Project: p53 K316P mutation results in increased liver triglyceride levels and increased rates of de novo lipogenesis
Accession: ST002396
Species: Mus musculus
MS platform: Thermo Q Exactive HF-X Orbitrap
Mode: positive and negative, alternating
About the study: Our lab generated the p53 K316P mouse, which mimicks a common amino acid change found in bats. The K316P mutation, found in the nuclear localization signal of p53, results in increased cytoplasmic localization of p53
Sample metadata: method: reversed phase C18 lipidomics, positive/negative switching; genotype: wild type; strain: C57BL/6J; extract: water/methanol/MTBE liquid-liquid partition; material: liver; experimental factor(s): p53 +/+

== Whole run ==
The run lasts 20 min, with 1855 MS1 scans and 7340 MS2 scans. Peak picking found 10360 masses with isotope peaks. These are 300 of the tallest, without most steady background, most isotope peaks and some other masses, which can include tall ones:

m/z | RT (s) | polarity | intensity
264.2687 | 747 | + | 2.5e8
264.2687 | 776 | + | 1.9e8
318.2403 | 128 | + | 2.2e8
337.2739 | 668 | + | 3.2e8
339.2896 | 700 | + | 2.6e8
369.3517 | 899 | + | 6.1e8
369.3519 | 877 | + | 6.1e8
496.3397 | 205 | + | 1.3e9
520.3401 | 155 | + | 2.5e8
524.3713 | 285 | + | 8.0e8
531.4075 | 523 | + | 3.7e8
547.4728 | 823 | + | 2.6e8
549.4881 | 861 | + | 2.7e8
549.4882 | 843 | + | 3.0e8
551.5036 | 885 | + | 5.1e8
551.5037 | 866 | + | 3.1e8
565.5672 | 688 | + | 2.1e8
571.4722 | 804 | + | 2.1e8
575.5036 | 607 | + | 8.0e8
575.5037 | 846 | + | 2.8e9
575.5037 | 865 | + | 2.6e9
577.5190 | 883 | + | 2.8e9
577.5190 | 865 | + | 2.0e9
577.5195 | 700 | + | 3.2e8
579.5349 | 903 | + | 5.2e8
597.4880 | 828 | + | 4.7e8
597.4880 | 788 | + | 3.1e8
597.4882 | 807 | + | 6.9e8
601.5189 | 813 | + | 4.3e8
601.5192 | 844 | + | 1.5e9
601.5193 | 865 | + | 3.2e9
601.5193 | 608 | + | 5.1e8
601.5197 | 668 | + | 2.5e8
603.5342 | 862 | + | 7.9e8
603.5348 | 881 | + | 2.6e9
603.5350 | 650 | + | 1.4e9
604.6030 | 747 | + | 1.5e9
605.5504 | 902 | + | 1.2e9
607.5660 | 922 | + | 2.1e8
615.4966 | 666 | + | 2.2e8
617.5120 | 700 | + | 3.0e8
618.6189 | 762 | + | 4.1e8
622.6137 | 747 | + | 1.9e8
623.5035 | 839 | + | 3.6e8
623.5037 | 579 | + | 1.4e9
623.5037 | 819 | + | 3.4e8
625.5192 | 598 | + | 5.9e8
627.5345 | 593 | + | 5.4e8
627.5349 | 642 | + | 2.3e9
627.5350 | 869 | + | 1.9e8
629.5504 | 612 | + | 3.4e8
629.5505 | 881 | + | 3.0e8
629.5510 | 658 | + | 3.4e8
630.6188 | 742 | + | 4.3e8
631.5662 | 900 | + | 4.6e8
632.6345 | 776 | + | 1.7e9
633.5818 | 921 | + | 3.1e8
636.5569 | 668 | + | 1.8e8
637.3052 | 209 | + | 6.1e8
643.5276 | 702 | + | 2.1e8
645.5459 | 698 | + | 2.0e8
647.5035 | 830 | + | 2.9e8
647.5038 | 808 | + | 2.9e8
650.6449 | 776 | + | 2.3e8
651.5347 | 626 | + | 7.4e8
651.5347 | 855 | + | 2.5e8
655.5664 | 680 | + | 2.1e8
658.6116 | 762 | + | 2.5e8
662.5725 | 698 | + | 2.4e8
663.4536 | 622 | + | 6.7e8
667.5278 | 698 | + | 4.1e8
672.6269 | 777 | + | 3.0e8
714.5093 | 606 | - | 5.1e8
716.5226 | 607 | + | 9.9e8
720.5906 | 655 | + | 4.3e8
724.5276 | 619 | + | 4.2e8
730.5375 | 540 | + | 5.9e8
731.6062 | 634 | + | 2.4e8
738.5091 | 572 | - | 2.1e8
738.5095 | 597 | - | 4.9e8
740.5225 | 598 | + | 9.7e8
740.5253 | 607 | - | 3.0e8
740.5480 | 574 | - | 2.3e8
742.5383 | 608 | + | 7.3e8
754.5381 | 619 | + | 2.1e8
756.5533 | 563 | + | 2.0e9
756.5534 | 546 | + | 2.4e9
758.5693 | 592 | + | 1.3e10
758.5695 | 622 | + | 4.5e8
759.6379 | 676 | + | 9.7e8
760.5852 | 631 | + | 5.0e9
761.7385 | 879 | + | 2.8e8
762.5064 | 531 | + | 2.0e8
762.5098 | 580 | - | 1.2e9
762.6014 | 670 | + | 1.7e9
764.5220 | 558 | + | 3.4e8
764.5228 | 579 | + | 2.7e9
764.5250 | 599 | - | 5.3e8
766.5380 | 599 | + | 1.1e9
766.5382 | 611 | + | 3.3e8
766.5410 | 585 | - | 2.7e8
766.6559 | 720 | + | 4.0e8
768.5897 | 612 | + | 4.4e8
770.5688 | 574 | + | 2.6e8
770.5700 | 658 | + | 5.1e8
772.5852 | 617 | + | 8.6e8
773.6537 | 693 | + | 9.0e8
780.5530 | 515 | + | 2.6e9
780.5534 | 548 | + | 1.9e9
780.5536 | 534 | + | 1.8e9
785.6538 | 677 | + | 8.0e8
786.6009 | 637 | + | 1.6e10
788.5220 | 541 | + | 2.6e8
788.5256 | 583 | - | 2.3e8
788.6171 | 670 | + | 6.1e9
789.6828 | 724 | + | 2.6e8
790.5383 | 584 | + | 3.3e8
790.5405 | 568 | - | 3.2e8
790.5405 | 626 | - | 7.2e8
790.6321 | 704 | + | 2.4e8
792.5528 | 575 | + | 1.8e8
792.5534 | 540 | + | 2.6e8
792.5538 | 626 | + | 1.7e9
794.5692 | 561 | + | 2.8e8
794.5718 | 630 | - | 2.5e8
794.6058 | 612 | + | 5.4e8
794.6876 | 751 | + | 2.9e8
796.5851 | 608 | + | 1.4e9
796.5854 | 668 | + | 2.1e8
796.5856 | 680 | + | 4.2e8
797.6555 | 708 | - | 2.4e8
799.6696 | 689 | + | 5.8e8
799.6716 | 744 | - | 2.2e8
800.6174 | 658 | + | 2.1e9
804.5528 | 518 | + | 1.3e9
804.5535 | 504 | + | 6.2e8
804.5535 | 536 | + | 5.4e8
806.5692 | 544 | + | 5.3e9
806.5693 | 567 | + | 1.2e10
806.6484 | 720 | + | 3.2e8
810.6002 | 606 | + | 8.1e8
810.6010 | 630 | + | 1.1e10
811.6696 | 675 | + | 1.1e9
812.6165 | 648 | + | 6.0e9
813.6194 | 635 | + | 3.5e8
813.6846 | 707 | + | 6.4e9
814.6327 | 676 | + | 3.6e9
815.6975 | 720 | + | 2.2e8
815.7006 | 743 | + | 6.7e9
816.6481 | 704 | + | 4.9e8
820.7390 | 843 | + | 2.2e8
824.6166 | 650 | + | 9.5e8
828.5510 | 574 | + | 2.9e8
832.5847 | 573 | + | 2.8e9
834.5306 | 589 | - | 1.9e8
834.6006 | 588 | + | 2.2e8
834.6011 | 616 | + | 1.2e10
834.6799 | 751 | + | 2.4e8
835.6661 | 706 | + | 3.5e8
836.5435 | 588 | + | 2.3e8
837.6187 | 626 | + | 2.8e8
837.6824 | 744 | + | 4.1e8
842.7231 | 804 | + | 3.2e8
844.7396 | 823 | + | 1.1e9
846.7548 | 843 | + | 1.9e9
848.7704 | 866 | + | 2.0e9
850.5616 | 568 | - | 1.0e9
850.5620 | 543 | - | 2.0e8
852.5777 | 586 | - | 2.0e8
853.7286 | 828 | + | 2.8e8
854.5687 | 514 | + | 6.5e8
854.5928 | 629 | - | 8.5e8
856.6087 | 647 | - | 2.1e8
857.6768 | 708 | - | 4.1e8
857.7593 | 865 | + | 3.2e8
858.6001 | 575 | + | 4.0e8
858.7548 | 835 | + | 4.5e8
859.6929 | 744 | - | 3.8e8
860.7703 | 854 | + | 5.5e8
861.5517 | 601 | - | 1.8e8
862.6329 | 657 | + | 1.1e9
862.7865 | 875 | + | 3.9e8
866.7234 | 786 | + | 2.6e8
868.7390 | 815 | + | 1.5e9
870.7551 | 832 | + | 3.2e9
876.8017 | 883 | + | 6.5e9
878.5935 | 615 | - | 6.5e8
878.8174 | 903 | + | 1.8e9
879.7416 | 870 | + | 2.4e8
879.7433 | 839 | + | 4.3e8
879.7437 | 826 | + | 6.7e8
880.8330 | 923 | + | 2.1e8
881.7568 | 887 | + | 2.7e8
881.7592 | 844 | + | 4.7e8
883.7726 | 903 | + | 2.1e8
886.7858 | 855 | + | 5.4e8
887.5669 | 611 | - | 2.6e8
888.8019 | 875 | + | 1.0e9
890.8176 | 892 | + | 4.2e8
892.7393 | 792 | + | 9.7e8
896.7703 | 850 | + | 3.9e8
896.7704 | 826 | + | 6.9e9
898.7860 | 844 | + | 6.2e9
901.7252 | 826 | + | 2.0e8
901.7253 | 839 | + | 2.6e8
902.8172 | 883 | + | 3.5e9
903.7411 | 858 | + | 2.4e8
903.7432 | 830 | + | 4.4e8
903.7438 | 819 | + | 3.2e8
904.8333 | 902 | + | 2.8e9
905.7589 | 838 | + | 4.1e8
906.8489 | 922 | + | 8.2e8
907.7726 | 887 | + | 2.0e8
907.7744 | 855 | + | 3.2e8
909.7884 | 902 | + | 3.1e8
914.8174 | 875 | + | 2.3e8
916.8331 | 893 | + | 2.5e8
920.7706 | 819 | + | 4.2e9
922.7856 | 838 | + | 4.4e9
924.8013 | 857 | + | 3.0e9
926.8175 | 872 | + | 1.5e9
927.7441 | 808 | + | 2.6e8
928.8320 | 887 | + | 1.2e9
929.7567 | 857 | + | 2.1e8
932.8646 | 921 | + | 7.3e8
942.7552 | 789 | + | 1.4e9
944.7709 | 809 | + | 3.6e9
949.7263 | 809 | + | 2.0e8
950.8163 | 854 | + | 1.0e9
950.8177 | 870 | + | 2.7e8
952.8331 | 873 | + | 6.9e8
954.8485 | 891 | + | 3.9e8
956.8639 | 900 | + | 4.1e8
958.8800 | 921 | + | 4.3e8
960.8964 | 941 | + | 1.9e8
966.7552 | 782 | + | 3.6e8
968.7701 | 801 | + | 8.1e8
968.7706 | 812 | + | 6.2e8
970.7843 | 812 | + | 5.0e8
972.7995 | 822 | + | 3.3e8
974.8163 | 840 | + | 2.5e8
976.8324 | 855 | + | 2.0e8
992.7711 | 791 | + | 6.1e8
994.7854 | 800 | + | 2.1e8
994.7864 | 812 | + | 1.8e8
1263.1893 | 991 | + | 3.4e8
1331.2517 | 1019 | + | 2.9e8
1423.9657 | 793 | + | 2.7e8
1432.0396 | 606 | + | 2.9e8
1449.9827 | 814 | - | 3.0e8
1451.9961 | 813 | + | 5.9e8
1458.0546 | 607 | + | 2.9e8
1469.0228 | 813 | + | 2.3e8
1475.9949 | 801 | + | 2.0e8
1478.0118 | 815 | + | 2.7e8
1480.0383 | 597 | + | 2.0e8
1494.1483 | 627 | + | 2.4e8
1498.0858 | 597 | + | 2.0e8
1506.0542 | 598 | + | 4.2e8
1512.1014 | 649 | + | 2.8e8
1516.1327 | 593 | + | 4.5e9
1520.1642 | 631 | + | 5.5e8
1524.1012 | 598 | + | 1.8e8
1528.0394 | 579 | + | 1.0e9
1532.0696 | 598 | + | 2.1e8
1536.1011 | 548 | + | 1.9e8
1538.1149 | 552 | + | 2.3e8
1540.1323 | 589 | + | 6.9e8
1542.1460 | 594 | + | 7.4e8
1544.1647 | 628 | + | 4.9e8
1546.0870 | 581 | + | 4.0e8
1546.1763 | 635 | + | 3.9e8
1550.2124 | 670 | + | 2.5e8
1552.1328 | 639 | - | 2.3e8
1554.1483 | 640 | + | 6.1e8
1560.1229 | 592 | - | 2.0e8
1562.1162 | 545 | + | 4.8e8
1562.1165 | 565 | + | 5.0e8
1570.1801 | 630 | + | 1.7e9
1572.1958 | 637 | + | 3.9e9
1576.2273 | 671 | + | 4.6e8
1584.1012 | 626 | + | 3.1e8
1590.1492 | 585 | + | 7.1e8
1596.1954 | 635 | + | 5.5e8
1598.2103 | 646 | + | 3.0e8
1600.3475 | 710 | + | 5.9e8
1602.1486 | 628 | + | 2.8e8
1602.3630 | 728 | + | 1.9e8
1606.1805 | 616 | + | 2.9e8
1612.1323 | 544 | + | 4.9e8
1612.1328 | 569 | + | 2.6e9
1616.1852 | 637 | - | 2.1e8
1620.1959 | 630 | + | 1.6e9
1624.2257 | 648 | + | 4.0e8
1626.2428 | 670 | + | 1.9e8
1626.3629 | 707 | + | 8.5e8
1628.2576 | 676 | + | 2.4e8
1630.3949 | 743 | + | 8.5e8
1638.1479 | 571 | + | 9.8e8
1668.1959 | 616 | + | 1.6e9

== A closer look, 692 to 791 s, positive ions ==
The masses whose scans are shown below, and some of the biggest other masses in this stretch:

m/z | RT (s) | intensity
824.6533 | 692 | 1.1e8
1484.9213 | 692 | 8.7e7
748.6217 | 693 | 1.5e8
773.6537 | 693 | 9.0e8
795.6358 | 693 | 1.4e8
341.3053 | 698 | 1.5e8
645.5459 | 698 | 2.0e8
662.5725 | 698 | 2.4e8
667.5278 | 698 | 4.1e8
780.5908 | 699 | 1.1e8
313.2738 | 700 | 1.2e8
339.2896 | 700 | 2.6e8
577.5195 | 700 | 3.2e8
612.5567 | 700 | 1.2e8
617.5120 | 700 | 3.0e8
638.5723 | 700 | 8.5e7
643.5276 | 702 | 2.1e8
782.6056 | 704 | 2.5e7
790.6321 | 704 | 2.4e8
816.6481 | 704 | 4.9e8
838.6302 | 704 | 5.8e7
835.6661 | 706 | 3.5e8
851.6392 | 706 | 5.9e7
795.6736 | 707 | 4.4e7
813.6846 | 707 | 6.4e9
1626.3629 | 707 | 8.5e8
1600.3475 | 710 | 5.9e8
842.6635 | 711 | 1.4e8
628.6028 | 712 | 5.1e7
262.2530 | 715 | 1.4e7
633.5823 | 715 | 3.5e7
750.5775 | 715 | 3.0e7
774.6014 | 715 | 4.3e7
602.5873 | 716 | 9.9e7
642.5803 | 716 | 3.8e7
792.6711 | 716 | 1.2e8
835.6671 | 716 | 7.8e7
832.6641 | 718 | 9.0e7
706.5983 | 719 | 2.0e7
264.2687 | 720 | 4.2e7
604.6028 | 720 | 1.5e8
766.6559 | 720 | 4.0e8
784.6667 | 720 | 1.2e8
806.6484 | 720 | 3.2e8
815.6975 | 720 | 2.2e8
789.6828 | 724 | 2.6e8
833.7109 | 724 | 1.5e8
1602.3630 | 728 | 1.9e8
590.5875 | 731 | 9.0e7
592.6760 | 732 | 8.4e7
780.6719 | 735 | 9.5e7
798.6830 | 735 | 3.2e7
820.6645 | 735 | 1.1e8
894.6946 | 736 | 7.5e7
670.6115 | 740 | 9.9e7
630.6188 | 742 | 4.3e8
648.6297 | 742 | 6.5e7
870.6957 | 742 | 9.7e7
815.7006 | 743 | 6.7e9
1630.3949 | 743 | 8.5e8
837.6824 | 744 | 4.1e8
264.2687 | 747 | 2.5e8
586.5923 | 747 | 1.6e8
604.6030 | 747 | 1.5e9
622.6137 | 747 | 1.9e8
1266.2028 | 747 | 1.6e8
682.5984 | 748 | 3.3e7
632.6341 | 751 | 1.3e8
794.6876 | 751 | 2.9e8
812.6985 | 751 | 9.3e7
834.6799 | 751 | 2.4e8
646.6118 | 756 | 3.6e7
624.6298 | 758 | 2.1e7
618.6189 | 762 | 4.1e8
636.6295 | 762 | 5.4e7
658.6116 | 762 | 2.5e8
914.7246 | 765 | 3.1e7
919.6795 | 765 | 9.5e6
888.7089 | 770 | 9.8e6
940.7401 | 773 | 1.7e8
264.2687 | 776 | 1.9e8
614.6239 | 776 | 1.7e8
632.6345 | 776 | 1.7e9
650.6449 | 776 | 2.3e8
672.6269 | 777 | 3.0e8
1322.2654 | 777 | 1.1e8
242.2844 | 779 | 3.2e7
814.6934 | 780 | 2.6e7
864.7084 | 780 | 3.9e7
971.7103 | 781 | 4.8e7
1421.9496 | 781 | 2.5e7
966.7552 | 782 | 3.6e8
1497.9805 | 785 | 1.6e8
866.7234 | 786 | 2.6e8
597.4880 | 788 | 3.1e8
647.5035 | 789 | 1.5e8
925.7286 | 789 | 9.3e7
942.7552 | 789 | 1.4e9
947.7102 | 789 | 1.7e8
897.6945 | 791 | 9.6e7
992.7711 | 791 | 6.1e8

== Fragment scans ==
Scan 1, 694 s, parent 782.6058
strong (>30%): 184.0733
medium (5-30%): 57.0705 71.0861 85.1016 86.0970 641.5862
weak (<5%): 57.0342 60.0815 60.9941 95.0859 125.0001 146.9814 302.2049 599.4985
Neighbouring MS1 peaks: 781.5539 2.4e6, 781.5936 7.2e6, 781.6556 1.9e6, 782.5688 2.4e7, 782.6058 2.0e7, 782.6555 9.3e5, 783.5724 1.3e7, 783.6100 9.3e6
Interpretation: Best ion formula, uncertain: C45H85NO7P+. The call may need more than this one scan. The spectrum may be mixed.
Annotated peaks: 184.0733 = C5H15NO4P+; 86.0970 = C5H12N+; 85.1016 = C6H13+; 71.0861 = C5H11+; 57.0705 = C4H9+

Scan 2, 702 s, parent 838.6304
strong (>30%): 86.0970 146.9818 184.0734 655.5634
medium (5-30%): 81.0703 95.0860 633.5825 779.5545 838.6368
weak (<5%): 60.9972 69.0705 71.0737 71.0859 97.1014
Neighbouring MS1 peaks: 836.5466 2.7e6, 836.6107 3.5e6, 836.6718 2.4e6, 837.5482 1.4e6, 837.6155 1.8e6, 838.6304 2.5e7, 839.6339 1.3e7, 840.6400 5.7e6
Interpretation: Lipid PC 38:1 (C46H90NO8P, [M+Na]+); chains and positions are not fixed. Another ion of the same compound would help confirm this.
Annotated peaks: 838.6368 = C46H90NNaO8P+ precursor; 655.5634 = C41H76NaO4+; 146.9818 = C2H5NaO4P+; 97.1014 = C7H13+; 95.0860 = C7H11+; 86.0970 = C5H12N+; 81.0703 = C6H9+; 71.0859 = C5H11+

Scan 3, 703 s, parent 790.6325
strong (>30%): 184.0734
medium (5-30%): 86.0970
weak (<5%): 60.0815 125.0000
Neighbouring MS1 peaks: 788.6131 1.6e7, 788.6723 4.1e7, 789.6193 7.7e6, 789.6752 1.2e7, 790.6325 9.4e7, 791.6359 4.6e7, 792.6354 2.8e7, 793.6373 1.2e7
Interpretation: Composition C44H89NO8P+; not identified further.
Annotated peaks: 184.0734 = C5H15NO4P+; 86.0970 = C5H12N+

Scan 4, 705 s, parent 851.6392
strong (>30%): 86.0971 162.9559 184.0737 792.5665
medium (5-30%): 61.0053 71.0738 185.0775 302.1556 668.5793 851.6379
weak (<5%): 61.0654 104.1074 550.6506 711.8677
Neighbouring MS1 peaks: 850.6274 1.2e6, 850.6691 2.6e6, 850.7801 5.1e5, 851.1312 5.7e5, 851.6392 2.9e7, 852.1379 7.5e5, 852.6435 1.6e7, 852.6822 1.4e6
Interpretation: Lipid SM 42:2;O2 (C47H93N2O6P, [M+K]+); chains and positions are not fixed. Another ion of the same compound would help confirm this.
Annotated peaks: 851.6379 = C47H93KN2O6P+ precursor; 792.5665 = C44H84KNO6P+; 162.9559 = C2H5KO4P+; 86.0971 = C5H12N+

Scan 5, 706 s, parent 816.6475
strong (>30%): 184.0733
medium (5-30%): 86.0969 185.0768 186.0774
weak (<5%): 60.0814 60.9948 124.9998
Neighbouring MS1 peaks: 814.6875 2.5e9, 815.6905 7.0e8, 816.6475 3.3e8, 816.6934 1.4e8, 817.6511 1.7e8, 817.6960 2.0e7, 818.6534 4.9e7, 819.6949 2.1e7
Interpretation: Comes out with scan 2, and together they fit one molecule, C46H90NO8P, as [M+Na]+ there and [M+H]+ here. PC 38:1, C46H90NO8P, [M+H]+; phosphatidylcholine by its class-specific fragments.
Annotated peaks: 184.0733 = C5H15NO4P+; 124.9998 = C2H6O4P+; 86.0969 = C5H12N+

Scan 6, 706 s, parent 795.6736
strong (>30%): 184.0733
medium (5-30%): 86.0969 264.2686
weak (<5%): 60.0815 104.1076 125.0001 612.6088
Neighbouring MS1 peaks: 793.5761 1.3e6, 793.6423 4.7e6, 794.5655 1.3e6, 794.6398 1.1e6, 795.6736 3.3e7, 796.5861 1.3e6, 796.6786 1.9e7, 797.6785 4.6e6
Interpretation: Likely the lipid SM 42:2;O2 (C47H93N2O6P, [M+H-H2O]+). Another ion of the same compound would help confirm this.
Annotated peaks: 264.2686 = C18H34N+; 184.0733 = C5H15NO4P+; 125.0001 = C2H6O4P+; 86.0969 = C5H12N+

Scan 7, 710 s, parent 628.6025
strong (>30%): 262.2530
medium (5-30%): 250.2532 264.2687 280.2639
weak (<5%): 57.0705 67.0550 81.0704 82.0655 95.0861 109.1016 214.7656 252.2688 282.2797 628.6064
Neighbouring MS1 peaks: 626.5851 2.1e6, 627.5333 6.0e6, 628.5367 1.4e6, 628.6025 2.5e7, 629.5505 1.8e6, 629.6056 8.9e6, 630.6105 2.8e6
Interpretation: Composition C42H78NO2+; not identified further.
Annotated peaks: 628.6064 = C42H78NO2+ precursor; 280.2639 = C18H34NO+; 264.2687 = C18H34N+; 262.2530 = C18H32N+; 250.2532 = C17H32N+

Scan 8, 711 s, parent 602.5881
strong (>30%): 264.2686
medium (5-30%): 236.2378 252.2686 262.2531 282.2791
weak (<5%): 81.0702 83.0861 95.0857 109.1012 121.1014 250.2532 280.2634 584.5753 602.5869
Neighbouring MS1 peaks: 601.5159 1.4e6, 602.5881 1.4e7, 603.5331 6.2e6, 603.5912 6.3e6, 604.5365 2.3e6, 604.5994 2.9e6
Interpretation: Cer 18:1;O2/22:1, C40H77NO3, [M+H-H2O]+; ceramide by its class-specific fragments.
Annotated peaks: 602.5869 = C40H76NO2+ precursor; 282.2791 = C18H36NO+; 264.2686 = C18H34N+; 262.2531 = C18H32N+; 252.2686 = C17H34N+; 236.2378 = C16H30N+

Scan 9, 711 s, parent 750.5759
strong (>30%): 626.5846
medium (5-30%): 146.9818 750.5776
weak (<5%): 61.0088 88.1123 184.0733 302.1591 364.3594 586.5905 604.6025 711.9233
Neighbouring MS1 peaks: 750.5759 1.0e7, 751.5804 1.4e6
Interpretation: Tentative formulas, best first: C42H82NNaO6P+ 0.16.

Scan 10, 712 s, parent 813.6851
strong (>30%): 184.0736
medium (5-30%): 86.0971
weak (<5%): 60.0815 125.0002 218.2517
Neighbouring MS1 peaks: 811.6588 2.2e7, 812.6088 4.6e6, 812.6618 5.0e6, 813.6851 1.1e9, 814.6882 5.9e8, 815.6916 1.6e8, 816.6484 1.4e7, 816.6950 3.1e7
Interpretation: Appears at about the same time as scan 4, and the two masses fit one molecule, C47H93N2O6P, as [M+K]+ there and [M+H]+ here. Fragments are those of a sphingomyelin. Mass fits SM 42:2;O2, C47H93N2O6P, as [M+H]+.
Annotated peaks: 184.0736 = C5H15NO4P+; 86.0971 = C5H12N+

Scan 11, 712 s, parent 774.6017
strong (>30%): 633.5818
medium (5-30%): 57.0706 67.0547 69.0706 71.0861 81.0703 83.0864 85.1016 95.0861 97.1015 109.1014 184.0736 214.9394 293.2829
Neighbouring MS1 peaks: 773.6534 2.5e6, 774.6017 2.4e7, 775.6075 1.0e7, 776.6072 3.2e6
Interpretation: Composition C43H85NO8P+; not identified further. Likely class: Glycerophospholipids.
Annotated peaks: 633.5818 = C41H77O4+; 184.0736 = C5H15NO4P+; 109.1014 = C8H13+; 97.1015 = C7H13+; 95.0861 = C7H11+; 85.1016 = C6H13+; 83.0864 = C6H11+; 81.0703 = C6H9+; 71.0861 = C5H11+; 69.0706 = C5H9+; 67.0547 = C5H7+; 57.0706 = C4H9+

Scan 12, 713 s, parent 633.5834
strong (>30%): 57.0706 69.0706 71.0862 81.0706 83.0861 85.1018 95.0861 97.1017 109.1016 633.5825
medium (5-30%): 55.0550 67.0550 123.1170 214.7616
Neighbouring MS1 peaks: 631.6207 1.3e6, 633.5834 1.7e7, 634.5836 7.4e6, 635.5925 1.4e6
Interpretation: Elutes with scan 11, whose fragments include this mass, so it may be a piece formed before the scan. Without that clue: Composition C41H77O4+; not identified further.
Annotated peaks: 633.5825 = C41H77O4+ precursor; 123.1170 = C9H15+; 109.1016 = C8H13+; 97.1017 = C7H13+; 95.0861 = C7H11+; 85.1018 = C6H13+; 83.0861 = C6H11+; 81.0706 = C6H9+; 71.0862 = C5H11+; 69.0706 = C5H9+; 67.0550 = C5H7+; 57.0706 = C4H9+; 55.0550 = C4H7+

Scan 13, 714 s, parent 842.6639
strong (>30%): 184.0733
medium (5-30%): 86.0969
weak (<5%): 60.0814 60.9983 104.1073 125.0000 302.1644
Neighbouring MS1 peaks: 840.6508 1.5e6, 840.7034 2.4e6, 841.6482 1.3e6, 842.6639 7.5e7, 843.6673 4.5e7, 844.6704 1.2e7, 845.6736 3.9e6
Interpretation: Lipid: PC 40:2 (C48H92NO8P, [M+H]+).
Annotated peaks: 184.0733 = C5H15NO4P+; 86.0969 = C5H12N+

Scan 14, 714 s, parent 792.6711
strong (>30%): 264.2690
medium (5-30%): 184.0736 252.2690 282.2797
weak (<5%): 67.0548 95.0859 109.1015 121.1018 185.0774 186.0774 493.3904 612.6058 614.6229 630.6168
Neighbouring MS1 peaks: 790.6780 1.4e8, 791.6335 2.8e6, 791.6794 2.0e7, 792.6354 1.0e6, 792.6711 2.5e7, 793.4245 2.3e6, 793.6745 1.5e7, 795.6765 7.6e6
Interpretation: Likely the lipid HexCer 42:2;O2 (C48H91NO8, [M+H-H2O]+).
Annotated peaks: 282.2797 = C18H36NO+; 264.2690 = C18H34N+; 252.2690 = C17H34N+

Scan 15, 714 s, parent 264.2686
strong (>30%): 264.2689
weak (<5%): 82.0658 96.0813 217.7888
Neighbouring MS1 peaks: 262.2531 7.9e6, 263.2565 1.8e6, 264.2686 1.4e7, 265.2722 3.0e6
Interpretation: Composition C18H34N+; not identified further.
Annotated peaks: 264.2689 = C18H34N+ precursor; 96.0813 = C6H10N+; 82.0658 = C5H8N+

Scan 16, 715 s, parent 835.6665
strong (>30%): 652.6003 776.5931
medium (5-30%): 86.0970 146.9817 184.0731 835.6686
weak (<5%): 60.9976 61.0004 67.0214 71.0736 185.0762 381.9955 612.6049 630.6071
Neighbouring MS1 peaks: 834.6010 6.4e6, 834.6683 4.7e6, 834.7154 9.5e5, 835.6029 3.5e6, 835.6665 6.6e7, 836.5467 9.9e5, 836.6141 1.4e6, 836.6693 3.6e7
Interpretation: Lipid SM 42:2;O2 (C47H93N2O6P, [M+Na]+); chains and positions are not fixed.
Annotated peaks: 835.6686 = C47H93N2NaO6P+ precursor; 776.5931 = C44H84NNaO6P+; 652.6003 = C42H79NNaO2+; 146.9817 = C2H5NaO4P+; 86.0970 = C5H12N+

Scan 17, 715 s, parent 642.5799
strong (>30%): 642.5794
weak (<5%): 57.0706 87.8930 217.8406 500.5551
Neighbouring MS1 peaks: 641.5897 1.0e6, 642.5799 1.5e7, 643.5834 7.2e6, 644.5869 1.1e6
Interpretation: Reads as inorganic or metal-containing ion.

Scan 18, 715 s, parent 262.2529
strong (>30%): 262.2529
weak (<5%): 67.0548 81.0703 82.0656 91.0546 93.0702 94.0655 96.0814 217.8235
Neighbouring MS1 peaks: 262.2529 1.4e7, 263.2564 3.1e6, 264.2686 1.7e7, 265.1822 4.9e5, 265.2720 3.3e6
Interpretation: Comes out with scan 8, which has this ion among its fragments, so it may be a piece formed before the scan. Going by this scan only: Composition C18H32N+; not identified further.
Annotated peaks: 262.2529 = C18H32N+ precursor; 96.0814 = C6H10N+; 94.0655 = C6H8N+; 93.0702 = C7H9+; 91.0546 = C7H7+; 82.0656 = C5H8N+; 81.0703 = C6H9+; 67.0548 = C5H7+

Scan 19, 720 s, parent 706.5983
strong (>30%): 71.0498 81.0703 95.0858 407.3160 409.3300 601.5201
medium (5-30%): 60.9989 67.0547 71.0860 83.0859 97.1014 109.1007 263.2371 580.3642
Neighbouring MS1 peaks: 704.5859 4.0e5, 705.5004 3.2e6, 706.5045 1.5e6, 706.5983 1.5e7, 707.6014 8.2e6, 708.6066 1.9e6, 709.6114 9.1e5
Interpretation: C43H80NO6+; most likely C43H76O6 as [M+NH4]+. No structure assigned. Likely class: Glycerolipids.
Annotated peaks: 601.5201 = C39H69O4+; 407.3160 = C25H43O4+; 263.2371 = C18H31O+; 109.1007 = C8H13+; 97.1014 = C7H13+; 95.0858 = C7H11+; 83.0859 = C6H11+; 81.0703 = C6H9+; 71.0860 = C5H11+; 71.0498 = C4H7O+; 67.0547 = C5H7+

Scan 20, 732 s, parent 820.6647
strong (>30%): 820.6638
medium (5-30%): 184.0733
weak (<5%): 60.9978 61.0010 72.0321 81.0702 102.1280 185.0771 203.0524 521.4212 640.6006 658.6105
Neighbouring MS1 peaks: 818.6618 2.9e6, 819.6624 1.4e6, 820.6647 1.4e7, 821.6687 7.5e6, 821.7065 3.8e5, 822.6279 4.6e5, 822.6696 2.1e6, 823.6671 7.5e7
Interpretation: Small ions: 102.1280 C6H16N+, 81.0702 C6H9+.

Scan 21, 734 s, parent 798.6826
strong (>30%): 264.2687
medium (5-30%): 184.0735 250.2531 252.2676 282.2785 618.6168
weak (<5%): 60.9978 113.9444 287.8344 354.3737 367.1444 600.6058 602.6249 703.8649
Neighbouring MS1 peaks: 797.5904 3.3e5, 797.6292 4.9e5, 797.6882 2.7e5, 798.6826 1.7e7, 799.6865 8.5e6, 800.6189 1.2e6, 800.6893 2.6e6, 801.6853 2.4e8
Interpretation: Lipid: HexCer 18:1;O2/23:0 (C47H91NO8, [M+H]+).
Annotated peaks: 264.2687 = C18H34N+; 250.2531 = C17H32N+

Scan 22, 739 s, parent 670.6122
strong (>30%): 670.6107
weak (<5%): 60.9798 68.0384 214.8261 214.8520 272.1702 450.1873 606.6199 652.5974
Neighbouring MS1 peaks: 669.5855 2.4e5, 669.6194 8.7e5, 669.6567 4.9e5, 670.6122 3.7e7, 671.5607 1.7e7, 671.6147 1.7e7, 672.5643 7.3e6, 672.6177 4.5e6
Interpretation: Composition C42H81NNaO3+; not identified further. Another ion of the same compound would help confirm this.

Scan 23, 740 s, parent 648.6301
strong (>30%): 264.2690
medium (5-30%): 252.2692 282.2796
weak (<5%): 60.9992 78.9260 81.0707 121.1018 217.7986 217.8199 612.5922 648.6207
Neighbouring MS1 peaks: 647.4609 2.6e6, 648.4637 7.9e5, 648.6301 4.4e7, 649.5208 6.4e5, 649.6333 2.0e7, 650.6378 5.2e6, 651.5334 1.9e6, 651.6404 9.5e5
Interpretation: Lipid: Cer 18:1;O2/24:1 (C42H81NO3, [M+H]+).
Annotated peaks: 282.2796 = C18H36NO+; 264.2690 = C18H34N+; 252.2692 = C17H34N+

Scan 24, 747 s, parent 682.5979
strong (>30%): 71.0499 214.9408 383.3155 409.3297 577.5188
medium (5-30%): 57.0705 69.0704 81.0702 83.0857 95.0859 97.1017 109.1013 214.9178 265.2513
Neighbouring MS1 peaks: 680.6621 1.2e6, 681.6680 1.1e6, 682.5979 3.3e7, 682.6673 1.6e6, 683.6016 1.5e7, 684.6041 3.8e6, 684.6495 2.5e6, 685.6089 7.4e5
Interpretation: Composition C41H80NO6+; not identified further. Likely class: Glycerolipids.
Annotated peaks: 383.3155 = C23H43O4+; 109.1013 = C8H13+; 97.1017 = C7H13+; 95.0859 = C7H11+; 83.0857 = C6H11+; 81.0702 = C6H9+; 71.0499 = C4H7O+; 69.0704 = C5H9+; 57.0705 = C4H9+

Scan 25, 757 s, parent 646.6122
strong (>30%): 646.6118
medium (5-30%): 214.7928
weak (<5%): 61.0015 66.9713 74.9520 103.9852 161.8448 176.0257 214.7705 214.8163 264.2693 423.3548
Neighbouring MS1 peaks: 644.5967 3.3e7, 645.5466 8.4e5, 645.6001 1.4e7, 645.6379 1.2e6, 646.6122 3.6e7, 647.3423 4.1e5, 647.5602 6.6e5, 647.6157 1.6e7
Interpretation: Composition C40H81NNaO3+; not identified further. Another ion of the same compound would help confirm this.

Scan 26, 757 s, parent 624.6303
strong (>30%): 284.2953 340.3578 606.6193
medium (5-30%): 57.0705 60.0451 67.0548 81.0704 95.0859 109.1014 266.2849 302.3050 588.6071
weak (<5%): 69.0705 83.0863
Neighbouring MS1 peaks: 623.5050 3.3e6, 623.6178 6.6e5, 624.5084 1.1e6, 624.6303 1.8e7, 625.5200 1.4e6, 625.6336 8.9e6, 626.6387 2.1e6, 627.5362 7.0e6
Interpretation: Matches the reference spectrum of Cer 40:0;O2: C40H81NO3, ion [M+H]+. Class: ceramide.
Annotated peaks: 606.6193 = C40H80NO2+; 340.3578 = C22H46NO+; 284.2953 = C18H38NO+; 266.2849 = C18H36N+; 109.1014 = C8H13+; 95.0859 = C7H11+

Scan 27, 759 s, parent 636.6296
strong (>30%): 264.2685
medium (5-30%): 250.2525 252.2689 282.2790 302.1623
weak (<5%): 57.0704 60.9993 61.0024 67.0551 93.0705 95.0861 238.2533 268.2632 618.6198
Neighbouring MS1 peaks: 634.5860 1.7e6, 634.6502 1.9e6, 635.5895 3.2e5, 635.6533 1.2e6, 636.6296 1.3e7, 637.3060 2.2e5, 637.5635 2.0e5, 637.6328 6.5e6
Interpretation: Fragments are those of a ceramide. Mass fits Cer 18:1;O2/23:0, C41H81NO3, as [M+H]+.
Annotated peaks: 264.2685 = C18H34N+; 252.2689 = C17H34N+

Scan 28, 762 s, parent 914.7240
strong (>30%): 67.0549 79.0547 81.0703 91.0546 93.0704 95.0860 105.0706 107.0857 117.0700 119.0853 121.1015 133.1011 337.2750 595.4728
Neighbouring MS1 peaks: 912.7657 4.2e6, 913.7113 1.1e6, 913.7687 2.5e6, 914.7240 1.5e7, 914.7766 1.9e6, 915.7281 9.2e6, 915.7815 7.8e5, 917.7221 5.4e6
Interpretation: [M+NH4]+ of TG 56:11, C59H92O6 (rule-based lipid annotation). Only the total of carbons and double bonds is known.
Annotated peaks: 595.4728 = C39H63O4+; 337.2750 = C21H37O3+; 133.1011 = C10H13+; 121.1015 = C9H13+; 119.0853 = C9H11+; 117.0700 = C9H9+; 107.0857 = C8H11+; 105.0706 = C8H9+; 95.0860 = C7H11+; 93.0704 = C7H9+; 91.0546 = C7H7+; 81.0703 = C6H9+; 79.0547 = C6H7+; 67.0549 = C5H7+

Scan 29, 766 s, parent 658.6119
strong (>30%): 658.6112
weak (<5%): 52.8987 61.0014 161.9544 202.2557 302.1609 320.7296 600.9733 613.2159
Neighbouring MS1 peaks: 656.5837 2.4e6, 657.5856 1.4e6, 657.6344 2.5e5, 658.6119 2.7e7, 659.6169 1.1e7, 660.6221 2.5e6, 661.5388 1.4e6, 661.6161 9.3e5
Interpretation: Appears at about the same time as scan 27, and together they fit one molecule, C41H81NO3, as [M+H]+ there and [M+Na]+ here. So this ion is probably C41H81NNaO3+.

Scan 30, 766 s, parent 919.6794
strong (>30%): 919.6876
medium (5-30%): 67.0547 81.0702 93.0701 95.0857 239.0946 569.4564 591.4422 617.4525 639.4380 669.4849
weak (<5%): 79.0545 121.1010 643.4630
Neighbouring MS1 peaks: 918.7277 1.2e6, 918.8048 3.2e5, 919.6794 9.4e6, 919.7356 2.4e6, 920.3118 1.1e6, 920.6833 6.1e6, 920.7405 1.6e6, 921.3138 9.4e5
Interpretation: Appears at about the same time as scan 28, and together they fit one molecule, C59H92O6, as [M+NH4]+ there and [M+Na]+ here. Without that clue: Small ions: 121.1010 C9H13+, 95.0857 C7H11+, 93.0701 C7H9+, 81.0702 C6H9+, 79.0545 C6H7+, 67.0547 C5H7+.

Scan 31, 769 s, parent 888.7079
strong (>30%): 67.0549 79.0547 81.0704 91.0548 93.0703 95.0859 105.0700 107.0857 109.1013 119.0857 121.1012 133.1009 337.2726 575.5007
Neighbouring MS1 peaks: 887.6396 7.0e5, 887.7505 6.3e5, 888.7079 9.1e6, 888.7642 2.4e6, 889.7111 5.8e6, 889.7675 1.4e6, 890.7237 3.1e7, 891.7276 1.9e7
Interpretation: C57H94NO6+; most likely C57H90O6 as [M+NH4]+. No structure assigned. Likely class: Glycerolipids.
Annotated peaks: 133.1009 = C10H13+; 121.1012 = C9H13+; 119.0857 = C9H11+; 109.1013 = C8H13+; 107.0857 = C8H11+; 105.0700 = C8H9+; 95.0859 = C7H11+; 93.0703 = C7H9+; 91.0548 = C7H7+; 81.0704 = C6H9+; 79.0547 = C6H7+; 67.0549 = C5H7+

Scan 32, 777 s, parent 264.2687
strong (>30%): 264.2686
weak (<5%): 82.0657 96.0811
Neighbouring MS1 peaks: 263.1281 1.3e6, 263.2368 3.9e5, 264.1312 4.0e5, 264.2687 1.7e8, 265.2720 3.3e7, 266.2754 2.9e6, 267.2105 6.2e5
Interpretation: Composition C18H34N+; not identified further.
Annotated peaks: 264.2686 = C18H34N+ precursor; 96.0811 = C6H10N+; 82.0657 = C5H8N+

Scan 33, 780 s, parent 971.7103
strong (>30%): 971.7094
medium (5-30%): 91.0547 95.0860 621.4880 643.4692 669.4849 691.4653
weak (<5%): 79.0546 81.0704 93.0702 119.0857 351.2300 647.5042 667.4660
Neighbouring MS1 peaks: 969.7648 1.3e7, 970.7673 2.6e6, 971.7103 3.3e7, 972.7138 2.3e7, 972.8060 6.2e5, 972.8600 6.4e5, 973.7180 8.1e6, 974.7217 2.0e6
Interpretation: Composition C63H96NaO6+; not identified further. Likely class: Glycerolipids.
Annotated peaks: 971.7094 = C63H96NaO6+ precursor; 351.2300 = C22H32NaO2+; 119.0857 = C9H11+; 95.0860 = C7H11+; 93.0702 = C7H9+; 91.0547 = C7H7+; 81.0704 = C6H9+; 79.0546 = C6H7+

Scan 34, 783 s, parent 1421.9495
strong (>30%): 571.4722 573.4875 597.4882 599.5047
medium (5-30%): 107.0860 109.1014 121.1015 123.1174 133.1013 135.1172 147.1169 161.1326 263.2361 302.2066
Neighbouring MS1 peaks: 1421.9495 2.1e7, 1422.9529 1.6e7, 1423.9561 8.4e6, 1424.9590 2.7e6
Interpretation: Composition C79H139O17P2+; not identified further. Some main peaks are unassigned, so the spectrum may be mixed.

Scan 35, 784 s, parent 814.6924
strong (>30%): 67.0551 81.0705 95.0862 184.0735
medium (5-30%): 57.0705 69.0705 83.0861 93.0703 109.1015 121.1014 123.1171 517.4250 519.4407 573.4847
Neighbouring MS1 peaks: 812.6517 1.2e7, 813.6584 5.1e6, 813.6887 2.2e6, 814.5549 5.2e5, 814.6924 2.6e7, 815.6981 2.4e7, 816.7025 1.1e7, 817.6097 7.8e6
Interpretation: Small ions: 123.1171 C9H15+, 121.1014 C9H13+, 109.1015 C8H13+, 95.0862 C7H11+, 93.0703 C7H9+, 83.0861 C6H11+, 81.0705 C6H9+, 69.0705 C5H9+, 67.0551 C5H7+, 57.0705 C4H9+.

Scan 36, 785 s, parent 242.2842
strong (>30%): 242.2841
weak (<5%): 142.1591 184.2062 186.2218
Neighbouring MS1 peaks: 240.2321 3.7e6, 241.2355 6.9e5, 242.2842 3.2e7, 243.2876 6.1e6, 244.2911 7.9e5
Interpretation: Likely Tetrabutylammonium, CCCC[N+](CCCC)(CCCC)CCCC or a close isomer (C16H36N, [M]+). Likely class: Organonitrogen compounds.
Structure candidates for C16H36N [M]+, most likely first: Tetrabutylammonium, CCCC[N+](CCCC)(CCCC)CCCC 48%; something else 52%
Annotated peaks: 242.2841 = C16H36N+ precursor; 186.2218 = C12H28N+; 184.2062 = C12H26N+; 142.1591 = C9H20N+

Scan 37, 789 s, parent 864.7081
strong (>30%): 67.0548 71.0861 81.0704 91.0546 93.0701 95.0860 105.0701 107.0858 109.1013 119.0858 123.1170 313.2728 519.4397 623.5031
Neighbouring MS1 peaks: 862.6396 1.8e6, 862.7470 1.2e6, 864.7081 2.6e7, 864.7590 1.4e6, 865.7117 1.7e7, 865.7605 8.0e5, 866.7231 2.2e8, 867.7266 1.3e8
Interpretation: Best ion formula, uncertain: C55H94NO6+.
Annotated peaks: 123.1170 = C9H15+; 119.0858 = C9H11+; 109.1013 = C8H13+; 107.0858 = C8H11+; 105.0701 = C8H9+; 95.0860 = C7H11+; 93.0701 = C7H9+; 91.0546 = C7H7+; 81.0704 = C6H9+; 71.0861 = C5H11+; 67.0548 = C5H7+

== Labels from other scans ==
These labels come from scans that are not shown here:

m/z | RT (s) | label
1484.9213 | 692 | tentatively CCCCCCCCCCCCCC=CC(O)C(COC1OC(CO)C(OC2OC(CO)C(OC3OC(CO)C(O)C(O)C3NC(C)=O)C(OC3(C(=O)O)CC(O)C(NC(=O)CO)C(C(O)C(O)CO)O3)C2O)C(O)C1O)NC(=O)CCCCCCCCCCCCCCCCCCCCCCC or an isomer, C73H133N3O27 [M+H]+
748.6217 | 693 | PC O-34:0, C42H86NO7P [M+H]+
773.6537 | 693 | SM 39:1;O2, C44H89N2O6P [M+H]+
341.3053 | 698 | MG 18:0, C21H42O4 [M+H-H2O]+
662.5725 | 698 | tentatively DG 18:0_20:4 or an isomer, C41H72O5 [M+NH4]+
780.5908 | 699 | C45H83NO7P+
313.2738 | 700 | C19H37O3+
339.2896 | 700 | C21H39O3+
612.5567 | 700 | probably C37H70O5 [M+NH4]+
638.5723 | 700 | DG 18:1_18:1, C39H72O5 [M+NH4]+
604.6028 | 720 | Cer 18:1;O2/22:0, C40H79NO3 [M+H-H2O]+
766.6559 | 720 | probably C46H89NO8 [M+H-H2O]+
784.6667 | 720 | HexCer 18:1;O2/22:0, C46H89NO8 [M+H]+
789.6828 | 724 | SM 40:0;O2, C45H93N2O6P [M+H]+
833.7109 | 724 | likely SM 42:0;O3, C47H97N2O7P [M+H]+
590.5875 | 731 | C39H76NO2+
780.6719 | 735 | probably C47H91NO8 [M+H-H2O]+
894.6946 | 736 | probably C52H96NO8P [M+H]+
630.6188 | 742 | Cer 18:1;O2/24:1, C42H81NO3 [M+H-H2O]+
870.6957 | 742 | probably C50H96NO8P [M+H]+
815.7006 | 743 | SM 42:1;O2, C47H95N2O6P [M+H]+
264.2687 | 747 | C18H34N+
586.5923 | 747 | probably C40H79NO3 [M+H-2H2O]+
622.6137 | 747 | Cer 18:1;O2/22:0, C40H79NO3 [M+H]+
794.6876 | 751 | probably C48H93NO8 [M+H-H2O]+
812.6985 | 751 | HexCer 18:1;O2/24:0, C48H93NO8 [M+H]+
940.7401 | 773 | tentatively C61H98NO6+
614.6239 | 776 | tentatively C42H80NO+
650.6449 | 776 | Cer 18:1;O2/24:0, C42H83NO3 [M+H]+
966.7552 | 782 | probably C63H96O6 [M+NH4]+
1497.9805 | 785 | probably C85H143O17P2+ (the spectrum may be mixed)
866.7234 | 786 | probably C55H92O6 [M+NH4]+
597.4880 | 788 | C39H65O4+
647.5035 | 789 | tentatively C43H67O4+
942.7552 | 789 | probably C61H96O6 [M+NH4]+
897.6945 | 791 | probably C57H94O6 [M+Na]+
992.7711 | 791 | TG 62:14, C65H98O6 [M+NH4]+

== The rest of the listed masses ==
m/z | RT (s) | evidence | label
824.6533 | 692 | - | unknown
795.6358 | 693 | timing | probably [M+Na]+ of the molecule that gives 773.6537 (SM 39:1;O2)
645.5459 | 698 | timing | probably [M+H]+ of the molecule that gives 662.5725 (tentatively DG 18:0_20:4 or an isomer)
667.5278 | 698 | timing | probably [M+Na]+ of the molecule that gives 662.5725 (tentatively DG 18:0_20:4 or an isomer)
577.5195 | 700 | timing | probably [M+H-H2O]+ of the molecule that gives 612.5567 (C37H70O5)
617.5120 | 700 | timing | probably [M+Na]+ of the molecule that gives 612.5567 (C37H70O5)
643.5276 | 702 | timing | probably [M+Na]+ of the molecule that gives 638.5723 (DG 18:1_18:1)
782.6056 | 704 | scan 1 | tentatively C45H85NO7P+ (the spectrum may be mixed)
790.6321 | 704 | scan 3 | C44H89NO8P+
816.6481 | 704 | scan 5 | PC 38:1, C46H90NO8P [M+H]+
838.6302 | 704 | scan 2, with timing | probably [M+Na]+ of the molecule that gives 816.6481 (PC 38:1)
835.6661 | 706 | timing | probably [M+Na]+ of the molecule that gives 813.6846 (SM 42:2;O2)
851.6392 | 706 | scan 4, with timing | probably [M+K]+ of the molecule that gives 813.6846 (SM 42:2;O2)
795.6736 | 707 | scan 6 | likely SM 42:2;O2, C47H93N2O6P [M+H-H2O]+
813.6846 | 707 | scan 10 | SM 42:2;O2, C47H93N2O6P [M+H]+
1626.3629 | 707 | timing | probably [2M+H]+ of the molecule that gives 813.6846 (SM 42:2;O2)
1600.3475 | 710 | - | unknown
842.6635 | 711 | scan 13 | PC 40:2, C48H92NO8P [M+H]+
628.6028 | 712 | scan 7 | C42H78NO2+
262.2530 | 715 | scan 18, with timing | C18H32N+, probably an in-source fragment of the molecule that gives 602.5873 (Cer 18:1;O2/22:1)
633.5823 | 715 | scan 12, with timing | C41H77O4+, probably an in-source fragment of the molecule that gives 774.6014 (C43H85NO8P+)
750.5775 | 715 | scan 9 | unknown
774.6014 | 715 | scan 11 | C43H85NO8P+
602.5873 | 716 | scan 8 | Cer 18:1;O2/22:1, C40H77NO3 [M+H-H2O]+
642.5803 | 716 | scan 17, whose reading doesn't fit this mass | unknown
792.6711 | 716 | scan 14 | likely HexCer 42:2;O2, C48H91NO8 [M+H-H2O]+
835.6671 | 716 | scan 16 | SM 42:2;O2, C47H93N2O6P [M+Na]+
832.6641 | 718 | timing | probably [M+Na]+ of the molecule that gives 792.6711 (likely HexCer 42:2;O2)
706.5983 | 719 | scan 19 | probably C43H76O6 [M+NH4]+
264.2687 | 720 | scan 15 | C18H34N+
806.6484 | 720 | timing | probably [M+Na]+ of the molecule that gives 784.6667 (HexCer 18:1;O2/22:0)
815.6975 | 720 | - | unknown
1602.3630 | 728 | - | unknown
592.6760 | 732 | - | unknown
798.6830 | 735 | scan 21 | HexCer 18:1;O2/23:0, C47H91NO8 [M+H]+
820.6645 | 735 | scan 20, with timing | probably [M+Na]+ of the molecule that gives 798.6830 (HexCer 18:1;O2/23:0)
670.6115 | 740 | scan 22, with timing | probably [M+Na]+ of the molecule that gives 648.6297 (Cer 18:1;O2/24:1)
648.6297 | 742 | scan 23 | Cer 18:1;O2/24:1, C42H81NO3 [M+H]+
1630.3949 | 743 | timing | probably [2M+H]+ of the molecule that gives 815.7006 (SM 42:1;O2)
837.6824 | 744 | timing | probably [M+Na]+ of the molecule that gives 815.7006 (SM 42:1;O2)
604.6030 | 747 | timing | probably [M+H-H2O]+ of the molecule that gives 622.6137 (Cer 18:1;O2/22:0)
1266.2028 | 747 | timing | probably [2M+Na]+ of the molecule that gives 622.6137 (Cer 18:1;O2/22:0)
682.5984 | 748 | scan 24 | C41H80NO6+
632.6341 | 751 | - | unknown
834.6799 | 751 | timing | probably [M+Na]+ of the molecule that gives 812.6985 (HexCer 18:1;O2/24:0)
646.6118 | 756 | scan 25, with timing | probably [M+Na]+ of the molecule that gives 624.6298 (putatively Cer 40:0;O2)
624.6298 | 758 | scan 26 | putatively Cer 40:0;O2, C40H81NO3 [M+H]+
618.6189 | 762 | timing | probably [M+H-H2O]+ of the molecule that gives 636.6295 (Cer 18:1;O2/23:0)
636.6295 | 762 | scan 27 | Cer 18:1;O2/23:0, C41H81NO3 [M+H]+
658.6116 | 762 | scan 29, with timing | probably [M+Na]+ of the molecule that gives 636.6295 (Cer 18:1;O2/23:0)
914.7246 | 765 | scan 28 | TG 56:11, C59H92O6 [M+NH4]+
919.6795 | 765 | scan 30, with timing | probably [M+Na]+ of the molecule that gives 914.7246 (TG 56:11)
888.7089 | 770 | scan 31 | probably C57H90O6 [M+NH4]+
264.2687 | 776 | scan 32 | C18H34N+
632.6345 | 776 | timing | probably [M+H-H2O]+ of the molecule that gives 650.6449 (Cer 18:1;O2/24:0)
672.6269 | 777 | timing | probably [M+Na]+ of the molecule that gives 650.6449 (Cer 18:1;O2/24:0)
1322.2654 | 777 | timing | probably [2M+Na]+ of the molecule that gives 650.6449 (Cer 18:1;O2/24:0)
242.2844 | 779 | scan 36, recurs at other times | likely Tetrabutylammonium or an isomer, C16H36N [M]+, usually a lab contaminant (perhaps background, or a peak's tail)
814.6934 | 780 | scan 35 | unknown
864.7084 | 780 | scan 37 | tentatively C55H94NO6+
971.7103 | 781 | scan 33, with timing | probably [M+Na]+ of the molecule that gives 966.7552 (C63H96O6)
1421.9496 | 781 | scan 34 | probably C79H139O17P2+ (the spectrum may be mixed)
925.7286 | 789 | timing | probably [M+H]+ of the molecule that gives 942.7552 (C61H96O6)
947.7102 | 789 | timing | probably [M+Na]+ of the molecule that gives 942.7552 (C61H96O6)

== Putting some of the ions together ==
- At 693 s, 2 masses probably come from one molecule, SM 39:1;O2 (C44H89N2O6P): 773.6537 [M+H]+ and 795.6358 [M+Na]+.
- At 698 s, 3 masses probably come from one molecule, tentatively DG 18:0_20:4 or an isomer (C41H72O5): 662.5725 [M+NH4]+, 645.5459 [M+H]+ and 667.5278 [M+Na]+.
- At 700 s, 2 masses probably come from one molecule, DG 18:1_18:1 (C39H72O5): 638.5723 [M+NH4]+ and 643.5276 [M+Na]+.
- At 700 s, 3 masses probably come from one molecule, C37H70O5: 612.5567 [M+NH4]+, 617.5120 [M+Na]+ and 577.5195 [M+H-H2O]+.
- At 704 s, 2 masses probably come from one molecule, PC 38:1 (C46H90NO8P): 816.6481 [M+H]+ and 838.6302 [M+Na]+.
- At 707 s, 4 masses probably come from one molecule, SM 42:2;O2 (C47H93N2O6P): 813.6846 [M+H]+, 835.6661 [M+Na]+, 851.6392 [M+K]+ and 1626.3629 [2M+H]+.
- At 716 s, 2 masses probably come from one molecule, likely HexCer 42:2;O2 (C48H91NO8): 792.6711 [M+H-H2O]+ and 832.6641 [M+Na]+.
- At 716 s, 2 masses probably come from one molecule, Cer 18:1;O2/22:1 (C40H77NO3): 602.5873 [M+H-H2O]+ and 262.2530 fragment.
- At 720 s, 2 masses probably come from one molecule, HexCer 18:1;O2/22:0 (C46H89NO8): 784.6667 [M+H]+ and 806.6484 [M+Na]+.
- At 735 s, 2 masses probably come from one molecule, HexCer 18:1;O2/23:0 (C47H91NO8): 798.6830 [M+H]+ and 820.6645 [M+Na]+.
- At 742 s, 2 masses probably come from one molecule, Cer 18:1;O2/24:1 (C42H81NO3): 648.6297 [M+H]+ and 670.6115 [M+Na]+.
- At 743 s, 3 masses probably come from one molecule, SM 42:1;O2 (C47H95N2O6P): 815.7006 [M+H]+, 837.6824 [M+Na]+ and 1630.3949 [2M+H]+.
- At 747 s, 3 masses probably come from one molecule, Cer 18:1;O2/22:0 (C40H79NO3): 622.6137 [M+H]+, 604.6030 [M+H-H2O]+ and 1266.2028 [2M+Na]+.
- At 751 s, 2 masses probably come from one molecule, HexCer 18:1;O2/24:0 (C48H93NO8): 812.6985 [M+H]+ and 834.6799 [M+Na]+.
- At 758 s, 2 masses probably come from one molecule, putatively Cer 40:0;O2 (C40H81NO3): 624.6298 [M+H]+ and 646.6118 [M+Na]+.
- At 762 s, 3 masses probably come from one molecule, Cer 18:1;O2/23:0 (C41H81NO3): 636.6295 [M+H]+, 658.6116 [M+Na]+ and 618.6189 [M+H-H2O]+.
- At 765 s, 2 masses probably come from one molecule, TG 56:11 (C59H92O6): 914.7246 [M+NH4]+ and 919.6795 [M+Na]+.
- At 776 s, 4 masses probably come from one molecule, Cer 18:1;O2/24:0 (C42H83NO3): 650.6449 [M+H]+, 672.6269 [M+Na]+, 632.6345 [M+H-H2O]+ and 1322.2654 [2M+Na]+.
- At 782 s, 2 masses probably come from one molecule, C63H96O6: 966.7552 [M+NH4]+ and 971.7103 [M+Na]+.
- At 789 s, 3 masses probably come from one molecule, C61H96O6: 942.7552 [M+NH4]+, 925.7286 [M+H]+ and 947.7102 [M+Na]+.